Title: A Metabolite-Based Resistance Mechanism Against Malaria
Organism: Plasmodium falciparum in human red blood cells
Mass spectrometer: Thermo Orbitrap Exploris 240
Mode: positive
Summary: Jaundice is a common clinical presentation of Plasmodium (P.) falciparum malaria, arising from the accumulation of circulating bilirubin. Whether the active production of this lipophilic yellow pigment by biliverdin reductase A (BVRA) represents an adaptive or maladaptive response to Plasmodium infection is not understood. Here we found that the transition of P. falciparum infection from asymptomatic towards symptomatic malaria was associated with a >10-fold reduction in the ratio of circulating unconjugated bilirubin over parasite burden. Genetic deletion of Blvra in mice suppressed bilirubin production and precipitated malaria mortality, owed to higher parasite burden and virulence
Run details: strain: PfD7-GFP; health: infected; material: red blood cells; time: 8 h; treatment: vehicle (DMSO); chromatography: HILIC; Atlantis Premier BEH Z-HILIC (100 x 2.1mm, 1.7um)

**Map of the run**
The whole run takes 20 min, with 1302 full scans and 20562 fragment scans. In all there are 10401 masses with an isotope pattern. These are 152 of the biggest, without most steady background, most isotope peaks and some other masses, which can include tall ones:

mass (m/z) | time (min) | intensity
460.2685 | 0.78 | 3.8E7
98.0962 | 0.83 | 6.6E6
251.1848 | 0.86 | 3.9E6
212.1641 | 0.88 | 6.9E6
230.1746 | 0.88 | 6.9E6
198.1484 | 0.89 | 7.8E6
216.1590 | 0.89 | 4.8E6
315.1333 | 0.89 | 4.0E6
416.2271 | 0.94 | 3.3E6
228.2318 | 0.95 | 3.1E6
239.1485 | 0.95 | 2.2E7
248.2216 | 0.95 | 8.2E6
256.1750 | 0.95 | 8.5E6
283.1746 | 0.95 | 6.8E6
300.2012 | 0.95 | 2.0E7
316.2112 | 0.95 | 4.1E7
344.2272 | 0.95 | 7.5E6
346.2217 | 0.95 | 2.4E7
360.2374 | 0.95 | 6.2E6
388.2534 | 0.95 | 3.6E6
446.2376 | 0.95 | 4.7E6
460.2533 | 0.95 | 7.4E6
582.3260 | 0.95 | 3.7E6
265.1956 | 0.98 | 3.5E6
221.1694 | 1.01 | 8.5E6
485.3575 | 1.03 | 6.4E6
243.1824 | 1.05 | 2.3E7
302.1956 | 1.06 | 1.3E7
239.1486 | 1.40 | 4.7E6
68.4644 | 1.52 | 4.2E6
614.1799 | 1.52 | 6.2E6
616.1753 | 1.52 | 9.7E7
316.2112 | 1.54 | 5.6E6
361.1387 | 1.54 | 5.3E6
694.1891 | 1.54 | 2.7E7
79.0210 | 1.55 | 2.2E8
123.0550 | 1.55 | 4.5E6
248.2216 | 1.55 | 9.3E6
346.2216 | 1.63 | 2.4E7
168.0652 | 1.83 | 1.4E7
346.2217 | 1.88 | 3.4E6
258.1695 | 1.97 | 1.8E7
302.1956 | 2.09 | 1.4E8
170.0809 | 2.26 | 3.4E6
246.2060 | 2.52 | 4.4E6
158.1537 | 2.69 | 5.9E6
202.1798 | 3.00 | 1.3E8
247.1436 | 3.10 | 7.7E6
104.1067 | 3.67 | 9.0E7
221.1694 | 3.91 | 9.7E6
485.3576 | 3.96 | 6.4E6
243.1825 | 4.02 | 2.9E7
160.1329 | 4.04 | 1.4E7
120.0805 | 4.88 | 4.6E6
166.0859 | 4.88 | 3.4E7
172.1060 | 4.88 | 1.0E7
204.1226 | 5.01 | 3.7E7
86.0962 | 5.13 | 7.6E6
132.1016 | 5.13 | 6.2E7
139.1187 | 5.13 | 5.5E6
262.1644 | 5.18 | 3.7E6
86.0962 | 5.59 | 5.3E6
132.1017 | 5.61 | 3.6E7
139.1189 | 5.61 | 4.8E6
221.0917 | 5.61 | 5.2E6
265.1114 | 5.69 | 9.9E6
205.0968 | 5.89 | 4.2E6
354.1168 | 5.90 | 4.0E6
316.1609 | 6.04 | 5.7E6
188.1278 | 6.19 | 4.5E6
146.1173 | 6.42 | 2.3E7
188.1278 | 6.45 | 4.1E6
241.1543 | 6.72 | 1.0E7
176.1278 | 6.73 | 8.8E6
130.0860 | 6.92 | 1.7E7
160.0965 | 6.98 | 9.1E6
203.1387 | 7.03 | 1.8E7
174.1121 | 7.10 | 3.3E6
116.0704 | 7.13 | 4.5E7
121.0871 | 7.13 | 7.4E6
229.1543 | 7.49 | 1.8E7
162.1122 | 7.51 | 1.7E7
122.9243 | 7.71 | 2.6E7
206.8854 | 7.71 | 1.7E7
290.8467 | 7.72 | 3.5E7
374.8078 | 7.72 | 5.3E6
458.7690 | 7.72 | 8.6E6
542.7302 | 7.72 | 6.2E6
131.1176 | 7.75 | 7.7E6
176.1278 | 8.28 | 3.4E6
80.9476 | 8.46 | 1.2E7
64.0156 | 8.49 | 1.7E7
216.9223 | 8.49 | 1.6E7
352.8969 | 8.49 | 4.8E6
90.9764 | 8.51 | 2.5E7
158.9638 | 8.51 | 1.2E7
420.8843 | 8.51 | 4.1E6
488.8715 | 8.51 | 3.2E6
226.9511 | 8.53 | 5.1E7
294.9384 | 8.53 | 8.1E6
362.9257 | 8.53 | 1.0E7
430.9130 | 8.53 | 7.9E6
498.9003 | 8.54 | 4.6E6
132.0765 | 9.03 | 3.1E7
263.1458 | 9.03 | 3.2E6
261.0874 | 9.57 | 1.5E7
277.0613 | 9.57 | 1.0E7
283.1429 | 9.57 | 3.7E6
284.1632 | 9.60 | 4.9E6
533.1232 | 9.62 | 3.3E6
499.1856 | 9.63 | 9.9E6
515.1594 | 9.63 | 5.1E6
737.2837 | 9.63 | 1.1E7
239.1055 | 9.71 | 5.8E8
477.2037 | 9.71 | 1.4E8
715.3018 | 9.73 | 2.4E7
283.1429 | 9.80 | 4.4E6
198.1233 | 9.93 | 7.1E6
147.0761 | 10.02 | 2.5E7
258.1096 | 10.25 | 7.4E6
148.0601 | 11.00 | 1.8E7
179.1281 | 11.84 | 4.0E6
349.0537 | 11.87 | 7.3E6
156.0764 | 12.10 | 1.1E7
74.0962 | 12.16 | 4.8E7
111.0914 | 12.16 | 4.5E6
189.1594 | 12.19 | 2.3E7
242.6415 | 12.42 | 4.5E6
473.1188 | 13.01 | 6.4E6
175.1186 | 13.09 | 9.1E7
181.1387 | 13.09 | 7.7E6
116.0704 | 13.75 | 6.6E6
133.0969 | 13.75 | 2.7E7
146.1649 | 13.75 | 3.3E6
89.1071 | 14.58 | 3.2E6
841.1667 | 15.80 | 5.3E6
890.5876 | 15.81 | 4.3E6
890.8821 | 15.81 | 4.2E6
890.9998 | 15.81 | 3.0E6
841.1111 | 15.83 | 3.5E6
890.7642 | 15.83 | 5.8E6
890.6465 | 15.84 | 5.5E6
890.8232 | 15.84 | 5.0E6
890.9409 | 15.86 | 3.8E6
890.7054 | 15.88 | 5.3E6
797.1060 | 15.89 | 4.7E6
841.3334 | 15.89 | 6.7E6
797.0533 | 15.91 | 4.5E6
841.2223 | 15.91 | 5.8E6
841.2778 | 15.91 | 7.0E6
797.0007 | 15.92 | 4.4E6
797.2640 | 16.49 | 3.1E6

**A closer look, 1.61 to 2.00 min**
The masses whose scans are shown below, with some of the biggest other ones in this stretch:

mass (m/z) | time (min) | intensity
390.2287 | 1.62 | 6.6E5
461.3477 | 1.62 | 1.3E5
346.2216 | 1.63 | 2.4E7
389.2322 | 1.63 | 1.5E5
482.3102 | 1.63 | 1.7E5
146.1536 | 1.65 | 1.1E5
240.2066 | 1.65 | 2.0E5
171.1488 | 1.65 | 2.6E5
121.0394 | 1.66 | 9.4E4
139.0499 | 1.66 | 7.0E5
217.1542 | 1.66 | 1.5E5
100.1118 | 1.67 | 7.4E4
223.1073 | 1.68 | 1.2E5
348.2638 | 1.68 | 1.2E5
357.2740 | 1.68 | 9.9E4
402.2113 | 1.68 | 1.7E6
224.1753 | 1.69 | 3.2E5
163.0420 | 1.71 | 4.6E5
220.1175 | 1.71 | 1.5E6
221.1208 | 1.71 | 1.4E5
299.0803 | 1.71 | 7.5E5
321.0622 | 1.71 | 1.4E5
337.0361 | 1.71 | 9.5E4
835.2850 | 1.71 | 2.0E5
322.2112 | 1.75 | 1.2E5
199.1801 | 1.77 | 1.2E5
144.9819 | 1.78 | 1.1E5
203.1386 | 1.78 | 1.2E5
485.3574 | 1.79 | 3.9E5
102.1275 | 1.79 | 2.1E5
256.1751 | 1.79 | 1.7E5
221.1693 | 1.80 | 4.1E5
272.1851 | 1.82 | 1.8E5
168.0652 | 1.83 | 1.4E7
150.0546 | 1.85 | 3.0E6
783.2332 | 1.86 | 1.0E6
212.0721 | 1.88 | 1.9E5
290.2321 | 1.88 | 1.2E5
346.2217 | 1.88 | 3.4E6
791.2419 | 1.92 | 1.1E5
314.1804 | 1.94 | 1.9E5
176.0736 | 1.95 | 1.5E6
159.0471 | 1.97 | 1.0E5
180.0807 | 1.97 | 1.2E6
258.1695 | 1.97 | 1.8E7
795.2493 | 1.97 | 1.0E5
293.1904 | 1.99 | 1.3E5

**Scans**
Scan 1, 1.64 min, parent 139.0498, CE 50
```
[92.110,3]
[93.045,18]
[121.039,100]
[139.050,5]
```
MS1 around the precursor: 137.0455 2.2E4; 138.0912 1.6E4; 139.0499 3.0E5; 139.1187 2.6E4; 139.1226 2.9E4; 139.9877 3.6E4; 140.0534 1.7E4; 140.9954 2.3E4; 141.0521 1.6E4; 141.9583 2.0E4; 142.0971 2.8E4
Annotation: Fragment formulas: 121.039 C6H5N2O+, 93.045 C5H5N2+. C6H7N2O2+; most likely C6H6N2O2 as [M+H]+. No structure assigned.
Structure candidates for C6H6N2O2 [M+H]+, most likely first:
- Urocanic acid, O=C(O)C=Cc1cnc[nH]1: 0.43
- 2-aminonicotinic acid, Nc1ncccc1C(=O)O: 0.03
- other: 0.54

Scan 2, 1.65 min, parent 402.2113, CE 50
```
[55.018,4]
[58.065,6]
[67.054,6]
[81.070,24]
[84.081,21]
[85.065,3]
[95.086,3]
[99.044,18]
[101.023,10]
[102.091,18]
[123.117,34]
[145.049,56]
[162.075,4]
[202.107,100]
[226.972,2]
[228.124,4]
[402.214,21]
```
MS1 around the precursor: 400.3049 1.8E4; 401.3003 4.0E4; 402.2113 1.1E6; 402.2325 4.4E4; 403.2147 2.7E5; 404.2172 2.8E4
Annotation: Peaks explained: 202.107 C9H16NO4+, 145.049 C6H9O4+. Ion formula C19H32NO8+; adduct and structure open.

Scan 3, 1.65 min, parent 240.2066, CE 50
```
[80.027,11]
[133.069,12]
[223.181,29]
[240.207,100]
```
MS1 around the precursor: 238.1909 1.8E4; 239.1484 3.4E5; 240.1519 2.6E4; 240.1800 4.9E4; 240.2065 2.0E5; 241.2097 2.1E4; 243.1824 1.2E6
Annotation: Precursor loses NH3 to 223.181. Best ion formula, uncertain: C13H26N3O+.

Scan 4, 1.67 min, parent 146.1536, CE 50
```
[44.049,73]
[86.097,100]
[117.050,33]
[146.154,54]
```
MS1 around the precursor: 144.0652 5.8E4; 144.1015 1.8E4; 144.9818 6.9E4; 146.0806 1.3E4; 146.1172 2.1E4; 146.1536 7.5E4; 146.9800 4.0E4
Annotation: Peaks explained: 86.097 C5H12N+, 44.049 C2H6N+. C8H20NO+; most likely C8H19NO as [M+H]+. No structure assigned. Likely class: Organonitrogen compounds.
Structure candidates for C8H19NO [M+H]+, most likely first:
- 2-(Diisopropylamino)ethanol, CC(C)N(CCO)C(C)C: 0.34
- other: 0.66

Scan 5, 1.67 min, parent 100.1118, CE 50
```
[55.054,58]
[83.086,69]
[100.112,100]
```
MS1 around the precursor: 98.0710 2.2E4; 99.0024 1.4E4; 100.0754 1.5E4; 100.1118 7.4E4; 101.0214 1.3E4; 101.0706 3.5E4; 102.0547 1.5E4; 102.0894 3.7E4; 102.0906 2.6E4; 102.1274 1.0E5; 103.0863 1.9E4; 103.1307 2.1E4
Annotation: Fragment formulas: 83.086 C6H11+, 55.054 C4H7+. Ion formula C6H14N+; adduct and structure open.

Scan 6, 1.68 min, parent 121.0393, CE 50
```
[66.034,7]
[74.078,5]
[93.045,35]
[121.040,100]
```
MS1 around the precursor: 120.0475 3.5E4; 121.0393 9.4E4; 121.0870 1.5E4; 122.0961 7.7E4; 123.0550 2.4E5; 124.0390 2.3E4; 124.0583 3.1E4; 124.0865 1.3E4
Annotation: Appears at about the same time as scan 1, and together they fit one molecule, C6H6N2O2, as [M+H]+ there and [M+H-H2O]+ here. So this ion is probably C6H5N2O+.

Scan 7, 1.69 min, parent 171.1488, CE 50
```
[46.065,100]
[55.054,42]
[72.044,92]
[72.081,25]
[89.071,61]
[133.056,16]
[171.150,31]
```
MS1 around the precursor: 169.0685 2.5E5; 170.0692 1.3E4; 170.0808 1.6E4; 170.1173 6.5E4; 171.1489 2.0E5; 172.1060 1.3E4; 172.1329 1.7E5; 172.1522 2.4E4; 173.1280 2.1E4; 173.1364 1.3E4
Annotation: Fragment formulas: 89.071 C3H9N2O+, 72.044 C3H6NO+, 55.054 C4H7+, 46.065 C2H8N+. 3-Cyclohexyl-1,1-dimethylurea, CN(C)C(=O)NC1CCCCC1; C9H18N2O, [M+H]+. No standard was run. Likely class: Organic carbonic acids and derivatives.
Structure candidates for C9H18N2O [M+H]+, most likely first:
- 3-Cyclohexyl-1,1-dimethylurea, CN(C)C(=O)NC1CCCCC1: 0.91
- other: 0.09

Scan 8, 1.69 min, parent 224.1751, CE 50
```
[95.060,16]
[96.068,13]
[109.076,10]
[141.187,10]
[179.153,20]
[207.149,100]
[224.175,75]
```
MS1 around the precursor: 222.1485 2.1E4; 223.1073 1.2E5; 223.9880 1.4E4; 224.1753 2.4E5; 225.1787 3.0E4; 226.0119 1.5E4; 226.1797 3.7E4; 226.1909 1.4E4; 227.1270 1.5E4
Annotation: Assigned ions: 207.149 C12H19N2O+, 179.153 C11H19N2+, 95.060 C5H7N2+. Ion formula C12H22N3O+; adduct and structure open.

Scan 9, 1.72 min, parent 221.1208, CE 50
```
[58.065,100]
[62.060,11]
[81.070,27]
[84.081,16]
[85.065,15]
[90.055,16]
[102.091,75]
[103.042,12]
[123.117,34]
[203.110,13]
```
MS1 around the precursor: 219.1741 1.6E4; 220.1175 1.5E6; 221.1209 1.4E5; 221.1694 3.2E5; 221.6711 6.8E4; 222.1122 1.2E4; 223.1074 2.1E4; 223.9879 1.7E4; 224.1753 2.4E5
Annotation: [M+H]+ of C9H17NO5, probably pantothenic acid, CC(C)(CO)C(O)C(=O)NCCC(=O)O. What was isolated is the M+1 isotope of that ion. The spectrum may be mixed.

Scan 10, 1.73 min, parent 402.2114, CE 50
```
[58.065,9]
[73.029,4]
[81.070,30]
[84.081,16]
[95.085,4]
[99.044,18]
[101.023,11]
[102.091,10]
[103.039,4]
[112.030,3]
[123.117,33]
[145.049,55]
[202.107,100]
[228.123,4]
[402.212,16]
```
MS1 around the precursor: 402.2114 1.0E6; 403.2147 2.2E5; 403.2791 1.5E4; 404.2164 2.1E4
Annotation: Assigned product ions: 202.107 C9H16NO4+, 145.049 C6H9O4+, 123.117 C9H15+, 81.070 C6H9+. Ion formula C19H32NO8+; adduct and structure open. Likely class: Carboxylic acids and derivatives.

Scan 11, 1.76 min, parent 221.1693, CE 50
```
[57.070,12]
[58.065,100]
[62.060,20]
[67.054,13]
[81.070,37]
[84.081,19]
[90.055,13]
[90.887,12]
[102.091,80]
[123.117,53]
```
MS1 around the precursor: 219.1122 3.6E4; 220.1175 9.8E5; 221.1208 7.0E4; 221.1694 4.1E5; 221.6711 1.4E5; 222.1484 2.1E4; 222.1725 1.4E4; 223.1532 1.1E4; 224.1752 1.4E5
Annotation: Low-mass fragments fit 102.091 C5H12NO+, 62.060 C2H8NO+, 58.065 C3H8N+, 57.070 C4H9+. Formula: undetermined. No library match.

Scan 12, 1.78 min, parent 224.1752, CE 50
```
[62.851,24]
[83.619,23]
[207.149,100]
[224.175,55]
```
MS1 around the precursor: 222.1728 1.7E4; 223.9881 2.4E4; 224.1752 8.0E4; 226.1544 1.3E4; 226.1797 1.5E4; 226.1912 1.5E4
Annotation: Precursor loses NH3 to 207.149. Ion formula C12H22N3O+; adduct and structure open. This scan alone may not settle the call.

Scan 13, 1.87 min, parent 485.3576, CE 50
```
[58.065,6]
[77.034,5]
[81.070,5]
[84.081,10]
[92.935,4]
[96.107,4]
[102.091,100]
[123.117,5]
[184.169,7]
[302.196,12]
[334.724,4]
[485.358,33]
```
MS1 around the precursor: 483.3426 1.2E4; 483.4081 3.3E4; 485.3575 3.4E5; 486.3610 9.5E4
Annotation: Fragment formulas: 302.196 C15H28NO5+, 184.169 C11H22NO+, 102.091 C5H12NO+, 84.081 C5H10N+. Ion formula C26H49N2O6+; adduct and structure open. Likely class: Piperidines.

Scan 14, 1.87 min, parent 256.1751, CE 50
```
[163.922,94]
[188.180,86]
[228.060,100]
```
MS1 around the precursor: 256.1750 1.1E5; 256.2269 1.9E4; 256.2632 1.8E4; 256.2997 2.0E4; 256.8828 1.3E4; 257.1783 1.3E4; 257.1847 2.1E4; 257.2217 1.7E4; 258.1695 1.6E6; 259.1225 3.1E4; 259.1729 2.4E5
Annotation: Ion formula C10H26NO6+; adduct and structure open. This ion alone may not settle the call. Some main peaks are unassigned, so the spectrum may be mixed.

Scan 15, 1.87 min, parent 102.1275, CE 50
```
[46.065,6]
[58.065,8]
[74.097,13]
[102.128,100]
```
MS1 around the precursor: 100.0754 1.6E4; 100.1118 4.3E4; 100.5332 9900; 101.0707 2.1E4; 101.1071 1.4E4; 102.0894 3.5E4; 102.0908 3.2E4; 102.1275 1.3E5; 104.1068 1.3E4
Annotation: Precursor loses C2H4 to 74.097, C4H8 to 46.065. Fragment formulas: 74.097 C4H12N+, 58.065 C3H8N+, 46.065 C2H8N+. Tentatively Triethylamine, CCN(CC)CC or a related isomer (C6H15N, [M+H]+). Likely class: Organonitrogen compounds.
Structure candidates for C6H15N [M+H]+, most likely first:
- Triethylamine, CCN(CC)CC: 0.48
- other: 0.52

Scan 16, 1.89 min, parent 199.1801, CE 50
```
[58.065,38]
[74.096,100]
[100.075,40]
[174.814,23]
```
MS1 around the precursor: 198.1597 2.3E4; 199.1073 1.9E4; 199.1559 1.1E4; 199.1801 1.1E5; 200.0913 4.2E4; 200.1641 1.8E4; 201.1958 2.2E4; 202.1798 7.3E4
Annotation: Fragments: 100.075 C5H10NO+, 74.096 C4H12N+. C11H23N2O+; most likely C11H22N2O as [M+H]+. No structure assigned. Likely class: Organic carbonic acids and derivatives.
Structure candidates for C11H22N2O [M+H]+, most likely first:
- 3-cyclohexyl-1,1-diethylurea, CCN(CC)C(=O)NC1CCCCC1: 0.15
- other: 0.85

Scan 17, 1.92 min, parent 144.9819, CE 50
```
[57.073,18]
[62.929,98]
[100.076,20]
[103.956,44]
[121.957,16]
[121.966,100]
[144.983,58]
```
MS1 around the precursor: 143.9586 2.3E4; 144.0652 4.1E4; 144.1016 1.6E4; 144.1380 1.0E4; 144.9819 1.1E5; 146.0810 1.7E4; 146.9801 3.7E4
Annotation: Likely inorganic or metal-containing ion. This scan alone may not settle the call.

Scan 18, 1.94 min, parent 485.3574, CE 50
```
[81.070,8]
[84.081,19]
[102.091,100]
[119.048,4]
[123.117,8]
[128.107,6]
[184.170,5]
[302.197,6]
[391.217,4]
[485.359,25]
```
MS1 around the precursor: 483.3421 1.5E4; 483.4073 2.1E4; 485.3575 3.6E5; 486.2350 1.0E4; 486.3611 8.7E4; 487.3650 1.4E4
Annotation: Fragments: 102.091 C5H12NO+, 84.081 C5H10N+, 81.070 C6H9+. Ion formula C26H49N2O6+; adduct and structure open. Likely class: Piperidines.

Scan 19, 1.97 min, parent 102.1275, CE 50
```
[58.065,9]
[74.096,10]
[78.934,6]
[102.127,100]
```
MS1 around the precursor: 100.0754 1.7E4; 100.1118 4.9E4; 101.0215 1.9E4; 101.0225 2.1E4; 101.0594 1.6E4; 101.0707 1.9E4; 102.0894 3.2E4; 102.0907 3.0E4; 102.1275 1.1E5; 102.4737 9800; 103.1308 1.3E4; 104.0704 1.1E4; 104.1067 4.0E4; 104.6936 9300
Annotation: Precursor loses C2H4 to 74.096. Fragments: 74.096 C4H12N+, 58.065 C3H8N+. C6H16N+; most likely C6H15N as [M+H]+. No structure assigned. Likely class: Organonitrogen compounds.
Structure candidates for C6H15N [M+H]+, most likely first:
- Triethylamine, CCN(CC)CC: 0.41
- hexylamine, CCCCCCN: 0.25
- 1,3-Dimethylbutylamine, CC(C)CC(C)N: 0.05
- other: 0.29

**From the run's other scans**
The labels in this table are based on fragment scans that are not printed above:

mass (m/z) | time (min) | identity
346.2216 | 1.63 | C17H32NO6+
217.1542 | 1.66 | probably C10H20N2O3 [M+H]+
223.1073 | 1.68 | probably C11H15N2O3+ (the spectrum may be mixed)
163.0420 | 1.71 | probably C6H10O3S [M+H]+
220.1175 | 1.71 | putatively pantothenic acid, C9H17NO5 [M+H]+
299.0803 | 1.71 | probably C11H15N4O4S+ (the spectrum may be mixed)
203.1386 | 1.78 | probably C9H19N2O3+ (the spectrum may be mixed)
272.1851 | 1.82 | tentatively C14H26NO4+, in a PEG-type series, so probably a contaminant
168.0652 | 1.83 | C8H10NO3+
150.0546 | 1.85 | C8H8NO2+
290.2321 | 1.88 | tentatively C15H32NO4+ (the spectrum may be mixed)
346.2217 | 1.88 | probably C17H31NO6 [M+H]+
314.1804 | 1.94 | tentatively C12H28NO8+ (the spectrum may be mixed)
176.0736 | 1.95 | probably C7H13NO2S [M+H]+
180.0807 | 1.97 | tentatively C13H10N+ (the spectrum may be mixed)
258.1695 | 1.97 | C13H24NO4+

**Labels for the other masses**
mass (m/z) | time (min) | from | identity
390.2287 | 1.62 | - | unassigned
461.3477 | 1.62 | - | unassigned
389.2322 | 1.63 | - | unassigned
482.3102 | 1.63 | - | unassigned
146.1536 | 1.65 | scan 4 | probably C8H19NO [M+H]+
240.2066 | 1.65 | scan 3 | tentatively C13H26N3O+
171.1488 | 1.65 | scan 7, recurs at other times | 3-Cyclohexyl-1,1-dimethylurea, C9H18N2O [M+H]+ (perhaps background, or a peak's tail)
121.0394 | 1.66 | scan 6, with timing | probably [M+H-H2O]+ of the molecule that gives 139.0499 (C6H6N2O2)
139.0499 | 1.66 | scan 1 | probably C6H6N2O2 [M+H]+
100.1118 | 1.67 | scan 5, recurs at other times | C6H14N+ (perhaps background, or a peak's tail)
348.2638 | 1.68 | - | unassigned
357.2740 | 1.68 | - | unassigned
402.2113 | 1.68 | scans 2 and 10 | C19H32NO8+
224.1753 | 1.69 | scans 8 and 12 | C12H22N3O+
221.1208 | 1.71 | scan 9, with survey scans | probably an isotope peak of 220.1175
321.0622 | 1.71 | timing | probably [M+Na]+ of the molecule that gives 299.0803 (C11H14N4O4S)
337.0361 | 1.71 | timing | probably [M+K]+ of the molecule that gives 299.0803 (C11H14N4O4S)
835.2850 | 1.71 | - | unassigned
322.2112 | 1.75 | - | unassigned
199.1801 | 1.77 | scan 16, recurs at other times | probably C11H22N2O [M+H]+ (perhaps background, or a peak's tail)
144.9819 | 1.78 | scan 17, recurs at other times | probably an inorganic or metal-containing ion (perhaps background, or a peak's tail)
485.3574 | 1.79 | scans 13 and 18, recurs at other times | C26H49N2O6+ (perhaps background, or a peak's tail)
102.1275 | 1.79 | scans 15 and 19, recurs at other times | tentatively Triethylamine or an isomer, C6H15N [M+H]+, usually a lab contaminant (perhaps background, or a peak's tail)
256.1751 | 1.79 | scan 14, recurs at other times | probably C10H26NO6+ (the spectrum may be mixed) (perhaps background, or a peak's tail)
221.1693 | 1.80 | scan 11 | unassigned
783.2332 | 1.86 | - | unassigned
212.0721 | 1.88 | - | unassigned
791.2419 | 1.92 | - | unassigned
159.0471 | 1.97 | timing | probably [M+H-NH3]+ of the molecule that gives 176.0736 (C7H13NO2S)
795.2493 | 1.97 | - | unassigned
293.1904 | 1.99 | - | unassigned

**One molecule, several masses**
- At 1.66 min, 2 masses probably come from one molecule, C6H6N2O2: 139.0499 [M+H]+ and 121.0394 [M+H-H2O]+.
- At 1.71 min, 3 masses probably come from one molecule, C11H14N4O4S: 299.0803 [M+H]+, 321.0622 [M+Na]+ and 337.0361 [M+K]+.
- At 1.95 min, 2 masses probably come from one molecule, C7H13NO2S: 176.0736 [M+H]+ and 159.0471 [M+H-NH3]+.